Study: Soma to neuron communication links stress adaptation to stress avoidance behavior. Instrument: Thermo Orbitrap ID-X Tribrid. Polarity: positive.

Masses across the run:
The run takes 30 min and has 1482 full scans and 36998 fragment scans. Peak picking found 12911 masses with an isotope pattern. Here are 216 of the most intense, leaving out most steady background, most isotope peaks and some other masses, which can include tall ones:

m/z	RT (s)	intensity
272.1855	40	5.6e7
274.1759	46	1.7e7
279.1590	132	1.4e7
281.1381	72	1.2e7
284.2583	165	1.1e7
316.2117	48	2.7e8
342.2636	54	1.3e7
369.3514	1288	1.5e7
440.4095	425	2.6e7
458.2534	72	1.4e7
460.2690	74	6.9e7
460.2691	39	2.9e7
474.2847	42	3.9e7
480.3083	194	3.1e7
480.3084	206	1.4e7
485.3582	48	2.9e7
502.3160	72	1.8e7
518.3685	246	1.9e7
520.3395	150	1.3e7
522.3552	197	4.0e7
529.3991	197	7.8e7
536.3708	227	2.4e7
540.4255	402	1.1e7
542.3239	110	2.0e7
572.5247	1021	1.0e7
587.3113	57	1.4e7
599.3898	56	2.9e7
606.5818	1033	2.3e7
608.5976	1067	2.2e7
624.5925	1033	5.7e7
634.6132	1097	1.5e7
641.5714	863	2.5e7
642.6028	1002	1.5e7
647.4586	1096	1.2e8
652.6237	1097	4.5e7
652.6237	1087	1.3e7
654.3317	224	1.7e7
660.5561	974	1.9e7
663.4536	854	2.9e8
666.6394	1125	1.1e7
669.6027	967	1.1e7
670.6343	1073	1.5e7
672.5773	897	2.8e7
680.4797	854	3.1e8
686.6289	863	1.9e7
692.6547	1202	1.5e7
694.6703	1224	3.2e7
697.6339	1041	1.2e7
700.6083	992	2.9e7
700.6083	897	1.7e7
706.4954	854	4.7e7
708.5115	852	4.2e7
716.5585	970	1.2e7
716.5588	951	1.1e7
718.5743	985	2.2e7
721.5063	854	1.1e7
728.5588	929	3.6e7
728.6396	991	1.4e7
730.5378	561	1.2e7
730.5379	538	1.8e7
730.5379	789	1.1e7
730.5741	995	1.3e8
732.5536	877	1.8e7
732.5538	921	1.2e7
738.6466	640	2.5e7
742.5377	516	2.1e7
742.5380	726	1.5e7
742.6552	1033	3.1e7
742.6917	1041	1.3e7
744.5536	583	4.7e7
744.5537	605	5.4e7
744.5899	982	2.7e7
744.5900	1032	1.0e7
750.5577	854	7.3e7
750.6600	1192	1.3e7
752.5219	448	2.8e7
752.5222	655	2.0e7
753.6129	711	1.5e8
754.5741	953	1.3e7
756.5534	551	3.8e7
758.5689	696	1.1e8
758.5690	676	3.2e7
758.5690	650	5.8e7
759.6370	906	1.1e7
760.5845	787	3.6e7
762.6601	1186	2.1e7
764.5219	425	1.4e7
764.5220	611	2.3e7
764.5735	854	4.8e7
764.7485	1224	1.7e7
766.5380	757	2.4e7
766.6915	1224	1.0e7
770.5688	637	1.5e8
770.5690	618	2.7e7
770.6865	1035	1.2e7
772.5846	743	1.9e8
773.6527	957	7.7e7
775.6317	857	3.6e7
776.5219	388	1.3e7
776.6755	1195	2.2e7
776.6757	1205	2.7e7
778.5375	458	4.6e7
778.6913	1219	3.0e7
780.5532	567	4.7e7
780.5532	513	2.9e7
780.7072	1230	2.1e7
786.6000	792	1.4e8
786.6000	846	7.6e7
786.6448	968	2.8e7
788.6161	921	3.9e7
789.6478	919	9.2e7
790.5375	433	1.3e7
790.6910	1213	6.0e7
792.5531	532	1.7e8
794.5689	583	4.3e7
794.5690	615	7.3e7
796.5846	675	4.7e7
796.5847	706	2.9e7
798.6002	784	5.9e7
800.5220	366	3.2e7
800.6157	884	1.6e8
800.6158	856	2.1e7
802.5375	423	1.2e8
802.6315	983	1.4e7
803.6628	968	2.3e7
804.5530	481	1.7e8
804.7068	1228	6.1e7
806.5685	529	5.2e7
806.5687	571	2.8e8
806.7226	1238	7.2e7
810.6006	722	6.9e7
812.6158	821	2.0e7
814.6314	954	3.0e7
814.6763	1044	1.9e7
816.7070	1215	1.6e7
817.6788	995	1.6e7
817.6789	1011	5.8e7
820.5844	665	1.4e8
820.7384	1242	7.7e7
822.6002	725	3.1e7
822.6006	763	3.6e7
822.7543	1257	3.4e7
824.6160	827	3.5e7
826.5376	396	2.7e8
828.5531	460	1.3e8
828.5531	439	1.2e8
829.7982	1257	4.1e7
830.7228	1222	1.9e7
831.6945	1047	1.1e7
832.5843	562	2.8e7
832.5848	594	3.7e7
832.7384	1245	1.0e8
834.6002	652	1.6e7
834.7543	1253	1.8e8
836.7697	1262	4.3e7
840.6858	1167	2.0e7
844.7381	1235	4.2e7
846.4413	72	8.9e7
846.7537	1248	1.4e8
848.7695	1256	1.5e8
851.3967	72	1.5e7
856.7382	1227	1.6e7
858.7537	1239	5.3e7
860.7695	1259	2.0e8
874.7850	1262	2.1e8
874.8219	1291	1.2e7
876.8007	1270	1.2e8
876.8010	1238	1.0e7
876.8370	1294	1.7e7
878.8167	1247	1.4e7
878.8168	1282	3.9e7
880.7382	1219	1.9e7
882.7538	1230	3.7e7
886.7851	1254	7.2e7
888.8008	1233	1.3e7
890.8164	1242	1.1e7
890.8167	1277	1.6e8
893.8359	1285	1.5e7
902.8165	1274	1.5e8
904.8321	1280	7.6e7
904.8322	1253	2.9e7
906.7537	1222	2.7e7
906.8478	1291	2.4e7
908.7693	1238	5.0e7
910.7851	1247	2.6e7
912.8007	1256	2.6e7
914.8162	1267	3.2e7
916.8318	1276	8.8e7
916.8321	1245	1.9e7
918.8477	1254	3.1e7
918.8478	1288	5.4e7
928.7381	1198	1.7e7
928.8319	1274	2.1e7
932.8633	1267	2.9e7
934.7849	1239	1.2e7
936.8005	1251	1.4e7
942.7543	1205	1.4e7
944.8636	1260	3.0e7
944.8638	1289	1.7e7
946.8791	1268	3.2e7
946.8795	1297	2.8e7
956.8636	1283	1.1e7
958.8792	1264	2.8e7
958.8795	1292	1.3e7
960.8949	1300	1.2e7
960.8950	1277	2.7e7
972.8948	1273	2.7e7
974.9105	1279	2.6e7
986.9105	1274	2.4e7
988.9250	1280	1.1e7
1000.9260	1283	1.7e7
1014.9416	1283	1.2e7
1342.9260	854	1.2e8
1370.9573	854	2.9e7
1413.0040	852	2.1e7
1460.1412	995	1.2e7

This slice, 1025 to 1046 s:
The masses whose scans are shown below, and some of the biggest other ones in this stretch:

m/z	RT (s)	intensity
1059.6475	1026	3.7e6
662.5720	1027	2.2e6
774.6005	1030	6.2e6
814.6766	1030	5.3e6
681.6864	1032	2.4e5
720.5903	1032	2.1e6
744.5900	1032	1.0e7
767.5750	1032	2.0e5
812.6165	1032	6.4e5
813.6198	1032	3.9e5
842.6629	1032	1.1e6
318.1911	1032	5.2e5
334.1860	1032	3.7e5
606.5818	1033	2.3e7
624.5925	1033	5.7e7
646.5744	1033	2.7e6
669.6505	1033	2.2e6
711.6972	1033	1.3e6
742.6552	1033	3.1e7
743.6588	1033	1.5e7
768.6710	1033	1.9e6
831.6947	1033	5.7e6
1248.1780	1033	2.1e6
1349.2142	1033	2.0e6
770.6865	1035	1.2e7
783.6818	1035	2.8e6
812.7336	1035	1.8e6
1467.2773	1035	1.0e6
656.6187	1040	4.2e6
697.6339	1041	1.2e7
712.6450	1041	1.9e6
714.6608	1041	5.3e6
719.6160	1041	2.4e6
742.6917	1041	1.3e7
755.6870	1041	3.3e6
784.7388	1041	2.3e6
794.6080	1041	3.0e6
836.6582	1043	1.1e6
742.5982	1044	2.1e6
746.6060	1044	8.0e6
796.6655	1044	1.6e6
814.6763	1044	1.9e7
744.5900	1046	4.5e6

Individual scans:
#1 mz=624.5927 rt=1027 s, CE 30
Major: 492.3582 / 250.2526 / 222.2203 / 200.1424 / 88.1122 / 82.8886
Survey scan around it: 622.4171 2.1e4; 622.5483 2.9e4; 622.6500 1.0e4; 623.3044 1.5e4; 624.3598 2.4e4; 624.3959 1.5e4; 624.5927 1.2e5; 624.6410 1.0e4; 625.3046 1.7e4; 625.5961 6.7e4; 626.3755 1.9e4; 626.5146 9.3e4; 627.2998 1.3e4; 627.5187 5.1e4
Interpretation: Probably Cer 39:1;O3, C39H77NO4, as [M+H]+. (p = 0.81).
Assigned peaks:
- 88.1122 = C5H14N+
- 200.1424 = C14H18N+
- 222.2203 = C15H28N+
- 250.2526 = C17H32N+

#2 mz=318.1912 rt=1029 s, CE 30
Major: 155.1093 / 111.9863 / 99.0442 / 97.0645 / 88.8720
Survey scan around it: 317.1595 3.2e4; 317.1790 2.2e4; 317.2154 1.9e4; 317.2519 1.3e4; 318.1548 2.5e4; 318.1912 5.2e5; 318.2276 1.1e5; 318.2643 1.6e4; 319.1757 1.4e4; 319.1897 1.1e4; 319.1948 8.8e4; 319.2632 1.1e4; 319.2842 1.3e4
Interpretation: Tentative composition C15H28NO6+. (p = 0.71).
Assigned peaks:
- 97.0645 = C6H9O+
- 99.0442 = C5H7O2+

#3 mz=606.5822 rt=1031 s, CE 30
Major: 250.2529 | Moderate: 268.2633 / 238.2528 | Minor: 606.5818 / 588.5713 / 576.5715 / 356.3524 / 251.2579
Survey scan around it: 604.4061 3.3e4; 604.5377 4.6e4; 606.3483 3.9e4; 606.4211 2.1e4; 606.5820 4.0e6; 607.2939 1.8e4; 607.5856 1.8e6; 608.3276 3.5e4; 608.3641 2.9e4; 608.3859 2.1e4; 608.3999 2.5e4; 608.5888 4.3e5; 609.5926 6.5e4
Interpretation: Elutes with scan 1, and together they fit one molecule, C39H77NO4, as [M+H]+ there and [M+H-H2O]+ here. So this ion is probably C39H76NO3+.
Assigned peaks:
- 238.2528 = C16H32N+
- 250.2529 = C17H32N+
- 268.2633 = C17H34NO+
- 588.5713 = C39H74NO2+
- 606.5818 = C39H76NO3+ (precursor)

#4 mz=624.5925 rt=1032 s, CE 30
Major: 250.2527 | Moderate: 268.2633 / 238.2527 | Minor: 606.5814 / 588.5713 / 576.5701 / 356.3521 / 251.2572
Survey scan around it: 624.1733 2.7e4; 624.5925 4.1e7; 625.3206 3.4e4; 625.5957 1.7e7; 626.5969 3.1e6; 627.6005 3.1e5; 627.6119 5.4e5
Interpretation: C39H78NO4+; most likely C39H77NO4 as [M+H]+. No structure assigned. (p = 0.99).
Assigned peaks:
- 238.2527 = C16H32N+
- 250.2527 = C17H32N+
- 268.2633 = C17H34NO+
- 576.5701 = C38H74NO2+
- 588.5713 = C39H74NO2+

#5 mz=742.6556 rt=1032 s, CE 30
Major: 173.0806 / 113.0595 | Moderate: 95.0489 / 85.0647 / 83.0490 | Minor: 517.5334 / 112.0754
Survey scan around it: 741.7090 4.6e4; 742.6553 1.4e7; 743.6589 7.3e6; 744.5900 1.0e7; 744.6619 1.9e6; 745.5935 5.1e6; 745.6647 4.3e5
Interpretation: Level 4: C44H88NO7+.
Assigned peaks:
- 83.0490 = C5H7O+
- 85.0647 = C5H9O+
- 95.0489 = C6H7O+
- 113.0595 = C6H9O2+
- 173.0806 = C8H13O4+

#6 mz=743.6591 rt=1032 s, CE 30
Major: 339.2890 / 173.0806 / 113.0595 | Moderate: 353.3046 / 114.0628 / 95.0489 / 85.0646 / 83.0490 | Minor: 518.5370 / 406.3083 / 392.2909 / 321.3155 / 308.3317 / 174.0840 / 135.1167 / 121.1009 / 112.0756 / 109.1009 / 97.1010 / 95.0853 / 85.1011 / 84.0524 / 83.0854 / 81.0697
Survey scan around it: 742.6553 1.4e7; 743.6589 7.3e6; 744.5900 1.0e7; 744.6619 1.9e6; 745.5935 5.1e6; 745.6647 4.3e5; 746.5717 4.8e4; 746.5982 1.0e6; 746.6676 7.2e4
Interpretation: Low-mass fragments fit 173.0806 C8H13O4+, 113.0595 C6H9O2+, 95.0489 C6H7O+, 85.0646 C5H9O+, 83.0490 C5H7O+.

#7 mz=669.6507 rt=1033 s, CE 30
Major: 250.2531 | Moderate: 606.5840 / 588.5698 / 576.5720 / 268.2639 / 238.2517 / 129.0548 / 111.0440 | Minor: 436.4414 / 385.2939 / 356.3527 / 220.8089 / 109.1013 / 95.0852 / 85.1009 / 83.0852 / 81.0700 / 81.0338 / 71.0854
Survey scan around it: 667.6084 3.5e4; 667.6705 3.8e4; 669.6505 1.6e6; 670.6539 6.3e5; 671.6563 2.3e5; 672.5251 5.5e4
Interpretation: Probably Cer 41:1;O3, C41H81NO4, as [M+NH4]+. (p = 0.72).
Assigned peaks:
- 71.0854 = C5H11+
- 81.0338 = C5H5O+
- 81.0700 = C6H9+
- 85.1009 = C6H13+
- 95.0852 = C7H11+
- 109.1013 = C8H13+
- 111.0440 = C6H7O2+
- 129.0548 = C6H9O3+
- 238.2517 = C16H32N+
- 250.2531 = C17H32N+
- 268.2639 = C17H34NO+
- 356.3527 = C22H46NO2+
- 576.5720 = C38H74NO2+
- 588.5698 = C39H74NO2+

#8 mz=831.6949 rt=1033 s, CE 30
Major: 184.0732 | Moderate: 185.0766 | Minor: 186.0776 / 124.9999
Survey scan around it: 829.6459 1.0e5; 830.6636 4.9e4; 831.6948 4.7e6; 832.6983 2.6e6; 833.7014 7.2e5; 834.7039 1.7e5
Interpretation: C47H96N2O7P+; most likely C47H95N2O7P as [M+H]+. No structure assigned. (p = 0.85).
Assigned peaks:
- 184.0732 = C5H15NO4P+

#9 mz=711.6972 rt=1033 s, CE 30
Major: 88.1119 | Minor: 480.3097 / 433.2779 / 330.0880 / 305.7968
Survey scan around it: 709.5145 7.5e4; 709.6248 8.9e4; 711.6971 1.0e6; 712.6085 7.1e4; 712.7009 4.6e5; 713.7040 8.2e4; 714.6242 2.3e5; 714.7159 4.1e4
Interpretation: Tentative formulas, best first: C44H91N2O4+, score 0.87. Low-mass fragments fit 88.1119 C5H14N+.

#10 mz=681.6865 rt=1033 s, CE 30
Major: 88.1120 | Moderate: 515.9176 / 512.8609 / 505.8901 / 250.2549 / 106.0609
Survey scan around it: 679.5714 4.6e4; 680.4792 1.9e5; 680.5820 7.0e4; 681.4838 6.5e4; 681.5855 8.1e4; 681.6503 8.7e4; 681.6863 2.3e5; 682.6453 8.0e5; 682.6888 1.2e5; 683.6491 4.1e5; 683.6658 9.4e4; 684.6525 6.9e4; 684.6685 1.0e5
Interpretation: Tentative composition C43H89N2O3+. This scan alone may not settle the call. The spectrum may be mixed.

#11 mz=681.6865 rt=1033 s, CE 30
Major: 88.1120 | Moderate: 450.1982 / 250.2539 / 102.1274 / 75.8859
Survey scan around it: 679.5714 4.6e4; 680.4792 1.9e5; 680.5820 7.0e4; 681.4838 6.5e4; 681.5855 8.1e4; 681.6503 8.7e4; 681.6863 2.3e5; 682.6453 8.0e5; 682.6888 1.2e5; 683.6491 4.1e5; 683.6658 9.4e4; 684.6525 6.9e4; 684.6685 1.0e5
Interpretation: Tentatively the lipid Cer 43:1;O2 (C43H85NO3, [M+NH4]+). This scan alone may not settle the call. (p = 0.65) The spectrum may be mixed.
Assigned peaks:
- 88.1120 = C5H14N+
- 102.1274 = C6H16N+

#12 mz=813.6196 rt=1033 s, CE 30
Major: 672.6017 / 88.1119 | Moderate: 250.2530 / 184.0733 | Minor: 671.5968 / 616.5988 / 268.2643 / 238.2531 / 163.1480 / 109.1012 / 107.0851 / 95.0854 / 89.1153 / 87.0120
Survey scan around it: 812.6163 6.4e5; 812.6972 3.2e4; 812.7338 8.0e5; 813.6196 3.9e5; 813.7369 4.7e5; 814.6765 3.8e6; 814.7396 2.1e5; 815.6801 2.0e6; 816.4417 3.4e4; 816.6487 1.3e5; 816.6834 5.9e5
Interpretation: Tentative composition C46H87NO8P+. The selected precursor is its M+1 isotope peak. (p = 0.72) The spectrum may be mixed.

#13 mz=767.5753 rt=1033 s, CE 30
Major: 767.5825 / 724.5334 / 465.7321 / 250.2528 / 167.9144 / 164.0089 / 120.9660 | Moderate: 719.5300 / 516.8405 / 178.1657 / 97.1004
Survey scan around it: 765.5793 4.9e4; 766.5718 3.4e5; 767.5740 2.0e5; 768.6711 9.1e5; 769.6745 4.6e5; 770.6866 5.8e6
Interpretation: Tentative composition C42H82NNaO7P+. The selected precursor is its M+1 isotope peak.

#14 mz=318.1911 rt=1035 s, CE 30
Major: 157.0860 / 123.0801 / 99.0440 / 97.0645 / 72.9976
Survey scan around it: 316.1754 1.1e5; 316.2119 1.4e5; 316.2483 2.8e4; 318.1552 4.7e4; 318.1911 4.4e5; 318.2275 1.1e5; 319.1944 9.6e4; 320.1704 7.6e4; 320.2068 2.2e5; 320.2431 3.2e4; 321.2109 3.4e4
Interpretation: C15H28NO6+; most likely C15H24O6 as [M+NH4]+. No structure assigned. This scan alone may not settle the call. (p = 0.87).
Assigned peaks:
- 97.0645 = C6H9O+
- 99.0440 = C5H7O2+
- 123.0801 = C8H11O+
- 157.0860 = C8H13O3+

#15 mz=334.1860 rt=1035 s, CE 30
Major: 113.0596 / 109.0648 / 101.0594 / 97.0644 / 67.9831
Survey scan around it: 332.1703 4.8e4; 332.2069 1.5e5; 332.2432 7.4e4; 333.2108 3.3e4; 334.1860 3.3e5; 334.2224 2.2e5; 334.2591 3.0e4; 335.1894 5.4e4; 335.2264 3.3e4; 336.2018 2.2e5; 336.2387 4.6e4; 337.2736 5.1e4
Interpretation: Tentative composition C15H28NO7+. This scan alone may not settle the call. (p = 0.88).
Assigned peaks:
- 97.0644 = C6H9O+
- 101.0594 = C5H9O2+
- 109.0648 = C7H9O+
- 113.0596 = C6H9O2+

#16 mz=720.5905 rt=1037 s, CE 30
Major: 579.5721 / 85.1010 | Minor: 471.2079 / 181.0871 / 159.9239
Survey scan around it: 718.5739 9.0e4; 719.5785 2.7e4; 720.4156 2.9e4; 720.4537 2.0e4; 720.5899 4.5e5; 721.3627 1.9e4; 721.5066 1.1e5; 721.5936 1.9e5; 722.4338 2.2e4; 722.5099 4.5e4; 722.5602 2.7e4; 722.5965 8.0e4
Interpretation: The ion is C40H83NO7P+.

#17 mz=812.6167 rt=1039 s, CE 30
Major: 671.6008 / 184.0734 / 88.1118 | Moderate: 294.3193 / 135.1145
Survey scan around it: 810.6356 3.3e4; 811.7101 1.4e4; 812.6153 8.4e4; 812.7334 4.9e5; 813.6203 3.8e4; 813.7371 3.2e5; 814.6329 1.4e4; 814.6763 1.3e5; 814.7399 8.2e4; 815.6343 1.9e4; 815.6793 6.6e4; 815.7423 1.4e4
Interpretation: Tentative composition C46H87NO8P+. (p = 0.75) Likely class: Glycerophospholipids. This scan alone may not settle the call. The spectrum may be mixed.
Assigned peaks:
- 88.1118 = C5H14N+
- 184.0734 = C5H15NO4P+

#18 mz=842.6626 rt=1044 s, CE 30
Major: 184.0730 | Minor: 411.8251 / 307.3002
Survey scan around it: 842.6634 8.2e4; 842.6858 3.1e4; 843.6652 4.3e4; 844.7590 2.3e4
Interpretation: C48H93NO8P+; most likely C48H92NO8P as [M+H]+. No structure assigned. (p = 0.89). Likely class: Glycerophospholipids.
Assigned peaks:
- 184.0730 = C5H15NO4P+

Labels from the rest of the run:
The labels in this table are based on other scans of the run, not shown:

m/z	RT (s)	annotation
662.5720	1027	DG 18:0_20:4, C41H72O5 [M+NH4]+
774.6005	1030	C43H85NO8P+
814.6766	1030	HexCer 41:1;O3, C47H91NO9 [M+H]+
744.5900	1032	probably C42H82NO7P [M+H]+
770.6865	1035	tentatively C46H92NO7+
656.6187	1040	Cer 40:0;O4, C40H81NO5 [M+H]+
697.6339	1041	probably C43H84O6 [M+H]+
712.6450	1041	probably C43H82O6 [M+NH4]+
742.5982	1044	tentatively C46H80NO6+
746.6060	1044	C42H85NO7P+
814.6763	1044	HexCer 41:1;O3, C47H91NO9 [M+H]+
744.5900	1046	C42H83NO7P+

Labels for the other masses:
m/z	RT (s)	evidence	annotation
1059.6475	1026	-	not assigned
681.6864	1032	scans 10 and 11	tentatively Cer 43:1;O2, C43H85NO3 [M+NH4]+ (the spectrum may be mixed)
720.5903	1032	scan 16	probably C40H83NO7P+
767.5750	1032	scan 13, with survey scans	probably an isotope peak of 766.5717
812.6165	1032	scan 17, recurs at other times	tentatively C46H87NO8P+ (the spectrum may be mixed) (perhaps background, or a peak's tail)
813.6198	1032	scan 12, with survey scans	probably an isotope peak of 812.6165
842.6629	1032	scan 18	probably C48H92NO8P [M+H]+
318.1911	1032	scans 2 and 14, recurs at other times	probably C15H24O6 [M+NH4]+ (perhaps background, or a peak's tail)
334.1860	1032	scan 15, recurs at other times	tentatively C15H28NO7+ (perhaps background, or a peak's tail)
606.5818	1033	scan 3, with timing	probably [M+H-H2O]+ of the molecule that gives 624.5925 (likely Cer 39:1;O3)
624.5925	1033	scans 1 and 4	likely Cer 39:1;O3, C39H77NO4 [M+H]+
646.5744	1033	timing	probably [M+Na]+ of the molecule that gives 624.5925 (likely Cer 39:1;O3)
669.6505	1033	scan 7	likely Cer 41:1;O3, C41H81NO4 [M+NH4]+
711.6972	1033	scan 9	not assigned
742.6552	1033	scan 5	C44H88NO7+
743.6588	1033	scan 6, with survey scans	probably an isotope peak of 742.6552
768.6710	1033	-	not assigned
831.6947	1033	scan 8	probably C47H95N2O7P [M+H]+
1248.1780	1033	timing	probably [2M+H]+ of the molecule that gives 624.5925 (likely Cer 39:1;O3)
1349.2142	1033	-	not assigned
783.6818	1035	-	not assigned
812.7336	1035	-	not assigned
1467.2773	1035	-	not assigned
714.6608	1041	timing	probably [M+NH4]+ of the molecule that gives 697.6339 (C43H84O6)
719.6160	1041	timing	probably [M+Na]+ of the molecule that gives 697.6339 (C43H84O6)
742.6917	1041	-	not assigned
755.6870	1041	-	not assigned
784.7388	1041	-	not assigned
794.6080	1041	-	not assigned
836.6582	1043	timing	probably [M+Na]+ of the molecule that gives 814.6763 (HexCer 41:1;O3)
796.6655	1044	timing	probably [M+H-H2O]+ of the molecule that gives 814.6763 (HexCer 41:1;O3)

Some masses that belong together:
- At 1033 s, 4 masses probably come from one molecule, likely Cer 39:1;O3 (C39H77NO4): 624.5925 [M+H]+, 646.5744 [M+Na]+, 606.5818 [M+H-H2O]+ and 1248.1780 [2M+H]+.
- At 1041 s, 3 masses probably come from one molecule, C43H84O6: 697.6339 [M+H]+, 719.6160 [M+Na]+ and 714.6608 [M+NH4]+.
- At 1044 s, 3 masses probably come from one molecule, HexCer 41:1;O3 (C47H91NO9): 814.6763 [M+H]+, 836.6582 [M+Na]+ and 796.6655 [M+H-H2O]+.